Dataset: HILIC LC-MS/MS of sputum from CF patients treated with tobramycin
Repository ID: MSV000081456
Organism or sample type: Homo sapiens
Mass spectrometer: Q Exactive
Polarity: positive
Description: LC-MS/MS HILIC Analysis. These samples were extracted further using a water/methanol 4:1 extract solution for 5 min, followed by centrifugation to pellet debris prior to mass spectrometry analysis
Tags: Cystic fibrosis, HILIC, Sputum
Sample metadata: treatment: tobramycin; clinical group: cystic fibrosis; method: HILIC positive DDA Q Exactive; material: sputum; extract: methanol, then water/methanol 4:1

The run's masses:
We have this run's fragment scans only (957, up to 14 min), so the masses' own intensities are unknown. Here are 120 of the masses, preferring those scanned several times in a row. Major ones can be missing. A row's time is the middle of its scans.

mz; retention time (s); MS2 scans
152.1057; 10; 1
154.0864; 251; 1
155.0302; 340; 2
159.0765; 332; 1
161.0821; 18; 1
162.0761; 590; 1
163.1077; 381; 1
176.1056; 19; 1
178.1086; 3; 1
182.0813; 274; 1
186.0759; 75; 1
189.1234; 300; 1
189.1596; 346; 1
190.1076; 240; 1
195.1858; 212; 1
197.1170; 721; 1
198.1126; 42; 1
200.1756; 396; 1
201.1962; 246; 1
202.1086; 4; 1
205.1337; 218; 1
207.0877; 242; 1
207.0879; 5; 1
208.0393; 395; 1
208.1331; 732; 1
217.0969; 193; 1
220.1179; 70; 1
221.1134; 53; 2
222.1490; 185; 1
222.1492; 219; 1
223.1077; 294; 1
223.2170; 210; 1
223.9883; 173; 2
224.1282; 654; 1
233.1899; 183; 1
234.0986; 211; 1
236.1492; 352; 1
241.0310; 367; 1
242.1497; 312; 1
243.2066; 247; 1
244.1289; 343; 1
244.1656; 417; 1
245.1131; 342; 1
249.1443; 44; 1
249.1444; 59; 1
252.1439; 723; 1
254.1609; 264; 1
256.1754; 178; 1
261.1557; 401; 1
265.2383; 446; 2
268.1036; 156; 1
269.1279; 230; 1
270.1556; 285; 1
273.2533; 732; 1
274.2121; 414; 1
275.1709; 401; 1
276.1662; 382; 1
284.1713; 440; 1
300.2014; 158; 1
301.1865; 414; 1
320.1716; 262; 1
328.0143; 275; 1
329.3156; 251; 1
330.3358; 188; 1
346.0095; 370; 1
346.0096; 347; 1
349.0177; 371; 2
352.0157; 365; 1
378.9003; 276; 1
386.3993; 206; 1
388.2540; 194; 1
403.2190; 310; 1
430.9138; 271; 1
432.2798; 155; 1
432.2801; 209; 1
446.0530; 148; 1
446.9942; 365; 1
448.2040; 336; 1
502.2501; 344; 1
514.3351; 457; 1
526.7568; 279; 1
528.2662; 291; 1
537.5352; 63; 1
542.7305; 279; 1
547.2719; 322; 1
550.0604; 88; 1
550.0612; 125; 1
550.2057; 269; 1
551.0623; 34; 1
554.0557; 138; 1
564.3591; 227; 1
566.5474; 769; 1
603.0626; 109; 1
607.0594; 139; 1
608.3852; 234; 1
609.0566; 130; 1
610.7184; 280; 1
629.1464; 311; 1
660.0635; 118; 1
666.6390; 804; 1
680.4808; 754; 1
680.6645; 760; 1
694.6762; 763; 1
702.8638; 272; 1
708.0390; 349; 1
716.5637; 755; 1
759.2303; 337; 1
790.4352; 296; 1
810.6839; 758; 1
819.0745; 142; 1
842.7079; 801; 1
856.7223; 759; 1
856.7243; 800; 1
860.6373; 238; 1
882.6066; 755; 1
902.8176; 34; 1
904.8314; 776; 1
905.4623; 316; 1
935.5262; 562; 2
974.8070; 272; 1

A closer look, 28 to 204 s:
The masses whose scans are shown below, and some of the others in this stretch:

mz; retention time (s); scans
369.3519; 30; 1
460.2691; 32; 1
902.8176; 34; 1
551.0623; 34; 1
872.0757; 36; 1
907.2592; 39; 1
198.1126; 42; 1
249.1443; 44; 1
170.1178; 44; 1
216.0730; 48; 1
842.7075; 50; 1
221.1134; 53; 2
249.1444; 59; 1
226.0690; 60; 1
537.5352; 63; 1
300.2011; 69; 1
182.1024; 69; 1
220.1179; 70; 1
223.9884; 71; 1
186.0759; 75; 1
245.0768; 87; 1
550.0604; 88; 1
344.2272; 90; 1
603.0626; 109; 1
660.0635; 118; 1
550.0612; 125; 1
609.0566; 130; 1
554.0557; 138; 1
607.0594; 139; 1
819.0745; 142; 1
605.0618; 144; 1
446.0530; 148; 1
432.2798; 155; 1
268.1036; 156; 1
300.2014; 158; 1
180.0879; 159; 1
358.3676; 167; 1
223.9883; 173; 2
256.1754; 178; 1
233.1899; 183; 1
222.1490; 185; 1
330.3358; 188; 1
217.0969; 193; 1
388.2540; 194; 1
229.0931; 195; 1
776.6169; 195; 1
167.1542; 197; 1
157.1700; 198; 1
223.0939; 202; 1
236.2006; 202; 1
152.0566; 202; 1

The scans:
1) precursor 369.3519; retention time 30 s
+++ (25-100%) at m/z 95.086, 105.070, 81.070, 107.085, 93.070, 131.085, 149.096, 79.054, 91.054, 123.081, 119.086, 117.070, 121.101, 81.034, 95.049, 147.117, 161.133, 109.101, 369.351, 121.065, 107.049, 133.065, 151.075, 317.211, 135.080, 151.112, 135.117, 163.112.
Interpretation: Best ion formula, uncertain: C27H45+. Estimated probability 0.87.
Assigned peaks: 79.054 = C6H7+ | 81.070 = C6H9+ | 91.054 = C7H7+ | 93.070 = C7H9+ | 95.086 = C7H11+ | 105.070 = C8H9+ | 107.085 = C8H11+ | 109.101 = C8H13+ | 117.070 = C9H9+ | 119.086 = C9H11+ | 121.101 = C9H13+ | 131.085 = C10H11+ | 135.117 = C10H15+ | 147.117 = C11H15+ | 161.133 = C12H17+ | 369.351 = C27H45+ (precursor)
Candidates for C27H44 [M+H]+, with the chance of each: 9,10-seco-5,7,10(19)-cholestatriene, C=C1CCCCC1=CC=C1CCCC2(C)C1CCC2C(C)CCCC(C)C (8%) | CC(C)CCCC(C)C1CCC2C3C=CC45CC4CCC5(C)C3CCC12C (8%) | Cholesta-3,5-diene, CC(C)CCCC(C)C1CCC2C3CC=C4C=CCCC4(C)C3CCC12C (5%) | something else (79%)

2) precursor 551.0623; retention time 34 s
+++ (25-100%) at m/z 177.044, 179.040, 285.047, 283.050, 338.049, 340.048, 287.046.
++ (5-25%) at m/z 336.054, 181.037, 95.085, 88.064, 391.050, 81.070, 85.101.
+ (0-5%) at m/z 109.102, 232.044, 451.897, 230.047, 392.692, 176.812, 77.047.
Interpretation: By mass alone: 95.085 C7H11+, 85.101 C6H13+, 81.070 C6H9+. Formula: undetermined. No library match.

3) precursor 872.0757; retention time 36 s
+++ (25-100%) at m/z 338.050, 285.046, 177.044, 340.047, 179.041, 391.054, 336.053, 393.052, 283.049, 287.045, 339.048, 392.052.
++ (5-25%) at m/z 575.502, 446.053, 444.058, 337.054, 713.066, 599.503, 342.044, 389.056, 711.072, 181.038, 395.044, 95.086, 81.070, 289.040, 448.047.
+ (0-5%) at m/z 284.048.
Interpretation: By mass alone: 95.086 C7H11+, 81.070 C6H9+. Formula: undetermined. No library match.

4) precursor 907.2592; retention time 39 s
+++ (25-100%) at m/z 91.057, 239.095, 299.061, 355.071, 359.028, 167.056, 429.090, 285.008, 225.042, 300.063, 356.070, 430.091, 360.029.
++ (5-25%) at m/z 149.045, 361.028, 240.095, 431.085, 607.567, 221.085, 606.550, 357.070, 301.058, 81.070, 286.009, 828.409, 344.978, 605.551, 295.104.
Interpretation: Reads as siloxane background ion. Estimated probability 0.95.

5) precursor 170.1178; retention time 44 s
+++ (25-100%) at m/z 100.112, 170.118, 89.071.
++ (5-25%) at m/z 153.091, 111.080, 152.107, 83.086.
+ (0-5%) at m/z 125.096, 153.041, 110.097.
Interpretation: Ion C9H16NO2+, likely [M+H]+ of C9H15NO2; structure open. Estimated probability 0.85.
Assigned peaks: 83.086 = C6H11+ (C3H5NO2 lost) | 100.112 = C6H14N+ (C3H2O2 lost) | 111.080 = C7H11O+ (C2H5NO lost) | 125.096 = C8H13O+ (CH3NO lost) | 152.107 = C9H14NO+ (H2O lost) | 153.091 = C9H13O2+ (NH3 lost) | 170.118 = C9H16NO2+ (precursor)

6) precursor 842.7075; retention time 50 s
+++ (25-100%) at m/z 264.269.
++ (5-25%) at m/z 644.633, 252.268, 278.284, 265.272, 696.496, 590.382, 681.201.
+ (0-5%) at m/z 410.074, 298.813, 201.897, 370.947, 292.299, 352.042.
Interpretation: Probably HexCer 43:1;O3, C49H95NO9, as [M+H]+. Estimated probability 0.89.
Assigned peaks: 252.268 = C17H34N+ | 264.269 = C18H34N+ | 278.284 = C19H36N+ | 292.299 = C20H38N+ | 644.633 = C43H82NO2+ (C6H14O7 lost)

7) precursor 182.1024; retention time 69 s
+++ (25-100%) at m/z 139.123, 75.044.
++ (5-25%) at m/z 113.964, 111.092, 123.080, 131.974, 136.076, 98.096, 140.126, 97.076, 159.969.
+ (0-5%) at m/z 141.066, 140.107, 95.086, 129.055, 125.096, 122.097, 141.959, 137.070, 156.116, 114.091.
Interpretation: By mass alone: 111.092 C6H11N2+, 97.076 C5H9N2+, 75.044 C3H7O2+. Formula: undetermined. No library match.

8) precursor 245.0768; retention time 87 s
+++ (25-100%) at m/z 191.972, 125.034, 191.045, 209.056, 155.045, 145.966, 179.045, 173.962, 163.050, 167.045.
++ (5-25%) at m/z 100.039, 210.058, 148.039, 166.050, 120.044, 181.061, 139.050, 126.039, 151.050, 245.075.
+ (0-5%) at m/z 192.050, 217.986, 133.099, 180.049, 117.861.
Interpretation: [M+H]+ of C9H12N2O6; best candidate, uncertain: Pseudouridine, O=c1[nH]cc(C2OC(CO)C(O)C2O)c(=O)[nH]1. Estimated probability 0.55.
Assigned peaks: 100.039 = C4H6NO2+ (C5H7NO4 lost) | 120.044 = C7H6NO+ (C2H7NO5 lost) | 125.034 = C5H5N2O2+ (C4H8O4 lost) | 139.050 = C6H7N2O2+ (C3H6O4 lost) | 148.039 = C8H6NO2+ | 151.050 = C7H7N2O2+ (C2H6O4 lost) | 155.045 = C6H7N2O3+ (C3H6O3 lost) | 163.050 = C8H7N2O2+ | 166.050 = C8H8NO3+ (CH5NO3 lost) | 167.045 = C7H7N2O3+ (C2H6O3 lost) | 179.045 = C8H7N2O3+ | 181.061 = C8H9N2O3+ (CH2O2 + H2O lost) | 191.045 = C9H7N2O3+ (3 H2O lost) | 209.056 = C9H9N2O4+ (2 H2O lost) | 245.075 = C9H13N2O6+ (precursor)
Candidates for C9H12N2O6 [M+H]+, with the chance of each: Pseudouridine, O=c1[nH]cc(C2OC(CO)C(O)C2O)c(=O)[nH]1 (55%) | 5-(3,4,5-trihydroxyoxan-2-yl)-1H-pyrimidine-2,4-dione, O=c1[nH]cc(C2OCC(O)C(O)C2O)c(=O)[nH]1 (9%) | O=C1C=NC(C2OC(CO)C(O)C2O)C(=O)N1 (8%) | O=c1[nH]c(=O)c(C2NC(CO)C(O)C2O)co1 (7%) | O=c1[nH]cc(C2(O)CC(O)C(CO)O2)c(=O)[nH]1 (5%) | something else (16%)

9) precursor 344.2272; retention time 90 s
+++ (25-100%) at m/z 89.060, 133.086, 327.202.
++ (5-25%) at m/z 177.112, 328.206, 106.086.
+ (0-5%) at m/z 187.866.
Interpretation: [M+NH4]+ of C14H30O8; best candidate, uncertain: heptaethylene glycol, OCCOCCOCCOCCOCCOCCOCCO. Estimated probability 0.66. Class: Organooxygen compounds.
Assigned peaks: 89.060 = C4H9O2+ | 133.086 = C6H13O3+ | 177.112 = C8H17O4+ | 327.202 = C14H31O8+ (NH3 lost)
Candidates for C14H30O8 [M+NH4]+, with the chance of each: heptaethylene glycol, OCCOCCOCCOCCOCCOCCOCCO (66%) | something else (34%)

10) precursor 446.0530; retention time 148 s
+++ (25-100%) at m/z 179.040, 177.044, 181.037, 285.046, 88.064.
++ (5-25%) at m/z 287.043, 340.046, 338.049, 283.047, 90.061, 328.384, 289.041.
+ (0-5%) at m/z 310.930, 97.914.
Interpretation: Formula: undetermined. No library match.

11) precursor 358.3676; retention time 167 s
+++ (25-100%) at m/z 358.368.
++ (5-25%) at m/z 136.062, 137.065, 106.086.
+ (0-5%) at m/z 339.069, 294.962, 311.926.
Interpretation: Best ion formula, uncertain: C22H48NO2+.

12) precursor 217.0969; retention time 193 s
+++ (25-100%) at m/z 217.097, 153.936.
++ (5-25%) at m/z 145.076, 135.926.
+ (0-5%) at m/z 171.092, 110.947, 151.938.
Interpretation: Best ion formula, uncertain: C12H13N2O2+. Another ion of the same compound would help confirm this.

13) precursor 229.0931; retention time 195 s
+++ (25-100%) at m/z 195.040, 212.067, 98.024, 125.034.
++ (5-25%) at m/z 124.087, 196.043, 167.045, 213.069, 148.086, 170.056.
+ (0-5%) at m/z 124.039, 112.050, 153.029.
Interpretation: Ion C8H13N4O4+, likely [M+H]+ of C8H12N4O4; structure open. Estimated probability 0.82.
Assigned peaks: 98.024 = C4H4NO2+ (C4H9N3O2 lost) | 124.087 = C6H10N3+ (C2H3NO4 lost) | 125.034 = C5H5N2O2+ (C3H8N2O2 lost) | 167.045 = C7H7N2O3+ (CH6N2O lost) | 170.056 = C6H8N3O3+ (C2H5NO lost) | 212.067 = C8H10N3O4+ (NH3 lost)
Candidates for C8H12N4O4 [M+H]+, with the chance of each: NC(=O)CC1NC(=O)C(CC(N)=O)NC1=O (33%) | 2-amino-N-(2,5-dioxopyrrolidin-3-yl)butanediamide, NC(=O)CC(N)C(=O)NC1CC(=O)NC1=O (5%) | something else (62%)

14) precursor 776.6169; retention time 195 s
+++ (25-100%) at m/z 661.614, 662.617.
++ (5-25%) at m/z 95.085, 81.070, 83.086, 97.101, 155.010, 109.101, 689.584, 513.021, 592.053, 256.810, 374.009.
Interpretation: Composition C43H87NO8P+; not identified further. Estimated probability 0.95. Class: Glycerophospholipids.
Assigned peaks: 81.070 = C6H9+ | 83.086 = C6H11+ | 95.085 = C7H11+ | 97.101 = C7H13+ | 109.101 = C8H13+ | 155.010 = C3H8O5P+ | 689.584 = C40H82O6P+ (C3H5NO2 lost)

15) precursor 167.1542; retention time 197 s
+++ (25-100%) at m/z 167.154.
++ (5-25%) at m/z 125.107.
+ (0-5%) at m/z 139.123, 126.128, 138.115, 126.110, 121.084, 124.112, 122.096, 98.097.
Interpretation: Composition C10H19N2+; not identified further. Estimated probability 0.99.
Assigned peaks: 122.096 = C8H12N+ (C2H7N lost) | 124.112 = C8H14N+ (C2H5N lost) | 125.107 = C7H13N2+ (C3H6 lost) | 126.128 = C8H16N+ (C2H3N lost) | 139.123 = C8H15N2+ (C2H4 lost) | 167.154 = C10H19N2+ (precursor)

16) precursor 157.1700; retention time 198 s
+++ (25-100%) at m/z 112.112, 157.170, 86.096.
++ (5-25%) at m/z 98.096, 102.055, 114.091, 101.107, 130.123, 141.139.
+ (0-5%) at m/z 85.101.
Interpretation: Composition C9H21N2+; not identified further. Estimated probability 0.98.
Assigned peaks: 86.096 = C5H12N+ (C4H9N lost) | 98.096 = C6H12N+ (C3H9N lost) | 101.107 = C5H13N2+ (C4H8 lost) | 112.112 = C7H14N+ (C2H7N lost) | 141.139 = C8H17N2+ (CH4 lost) | 157.170 = C9H21N2+ (precursor)

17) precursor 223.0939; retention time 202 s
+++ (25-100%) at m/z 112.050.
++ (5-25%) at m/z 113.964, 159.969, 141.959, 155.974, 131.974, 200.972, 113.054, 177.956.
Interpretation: Composition C8H11N6O2+; not identified further. Estimated probability 0.97. Class: Diazines.
Assigned peaks: 112.050 = C4H6N3O+ (C4H5N3O lost)

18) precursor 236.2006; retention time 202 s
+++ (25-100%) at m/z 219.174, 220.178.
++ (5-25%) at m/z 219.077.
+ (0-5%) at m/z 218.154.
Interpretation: Composition C15H26NO+; not identified further. A better scan would help confirm this. Estimated probability 0.98.
Assigned peaks: 219.174 = C15H23O+ (NH3 lost)
Candidates, with the chance of each: 2-(aminomethyl)-3,5-ditert-butyl-phenol, CC(C)(C)c1cc(O)c(CN)c(C(C)(C)C)c1 as [M+H]+ (22%) | 3,5-Di-tert-butylbenzaldehyde, CC(C)(C)c1cc(C=O)cc(C(C)(C)C)c1 as [M+NH4]+ (19%) | 4-(aminomethyl)-2,6-ditert-butylphenol, CC(C)(C)c1cc(CN)cc(C(C)(C)C)c1O as [M+H]+ (9%) | something else (50%)

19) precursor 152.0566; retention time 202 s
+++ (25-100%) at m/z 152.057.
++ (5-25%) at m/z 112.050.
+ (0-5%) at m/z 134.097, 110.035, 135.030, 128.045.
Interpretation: Composition C5H6N5O+; not identified further. Estimated probability 1.00.
Assigned peaks: 110.035 = C4H4N3O+ (CH2N2 lost) | 112.050 = C4H6N3O+ (CN2 lost) | 135.030 = C5H3N4O+ (NH3 lost) | 152.057 = C5H6N5O+ (precursor)

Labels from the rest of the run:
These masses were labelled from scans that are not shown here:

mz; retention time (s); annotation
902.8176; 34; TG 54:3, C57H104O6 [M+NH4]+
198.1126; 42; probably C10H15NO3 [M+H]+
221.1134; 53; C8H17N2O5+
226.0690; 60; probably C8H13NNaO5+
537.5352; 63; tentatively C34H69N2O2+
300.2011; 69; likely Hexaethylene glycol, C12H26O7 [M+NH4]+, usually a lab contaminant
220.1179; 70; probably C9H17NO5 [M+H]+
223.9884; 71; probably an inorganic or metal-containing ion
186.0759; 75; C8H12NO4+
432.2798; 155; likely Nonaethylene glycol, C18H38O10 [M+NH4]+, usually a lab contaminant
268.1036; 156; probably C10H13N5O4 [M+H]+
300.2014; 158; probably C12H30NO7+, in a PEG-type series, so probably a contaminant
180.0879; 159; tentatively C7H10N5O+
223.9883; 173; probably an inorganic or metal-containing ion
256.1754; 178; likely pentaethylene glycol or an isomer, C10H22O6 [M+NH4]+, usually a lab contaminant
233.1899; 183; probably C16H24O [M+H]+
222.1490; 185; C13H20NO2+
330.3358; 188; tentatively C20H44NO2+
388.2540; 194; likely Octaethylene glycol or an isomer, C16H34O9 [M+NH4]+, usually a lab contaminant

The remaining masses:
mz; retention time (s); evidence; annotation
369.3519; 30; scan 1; tentatively C27H45+
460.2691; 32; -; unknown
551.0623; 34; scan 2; unknown
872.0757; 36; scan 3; unknown
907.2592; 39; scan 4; probably a siloxane background ion
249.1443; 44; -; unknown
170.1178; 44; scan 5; probably C9H15NO2 [M+H]+
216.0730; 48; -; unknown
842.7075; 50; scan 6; likely HexCer 43:1;O3, C49H95NO9 [M+H]+
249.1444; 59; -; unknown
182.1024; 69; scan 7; unknown
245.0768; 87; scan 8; tentatively Pseudouridine, C9H12N2O6 [M+H]+
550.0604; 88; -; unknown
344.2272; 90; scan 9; tentatively heptaethylene glycol, C14H30O8 [M+NH4]+, usually a lab contaminant
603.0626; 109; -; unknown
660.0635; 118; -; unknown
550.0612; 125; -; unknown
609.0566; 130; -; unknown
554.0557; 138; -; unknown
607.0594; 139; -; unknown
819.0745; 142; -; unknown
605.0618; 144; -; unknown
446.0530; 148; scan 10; unknown
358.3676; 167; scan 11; tentatively C22H48NO2+
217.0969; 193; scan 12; tentatively C12H13N2O2+
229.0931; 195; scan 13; probably C8H12N4O4 [M+H]+
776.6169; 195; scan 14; C43H87NO8P+
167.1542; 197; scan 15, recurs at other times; C10H19N2+ (perhaps background, or a peak's tail)
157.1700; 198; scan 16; C9H21N2+
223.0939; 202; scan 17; C8H11N6O2+
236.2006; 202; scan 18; probably C15H26NO+
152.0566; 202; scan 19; C5H6N5O+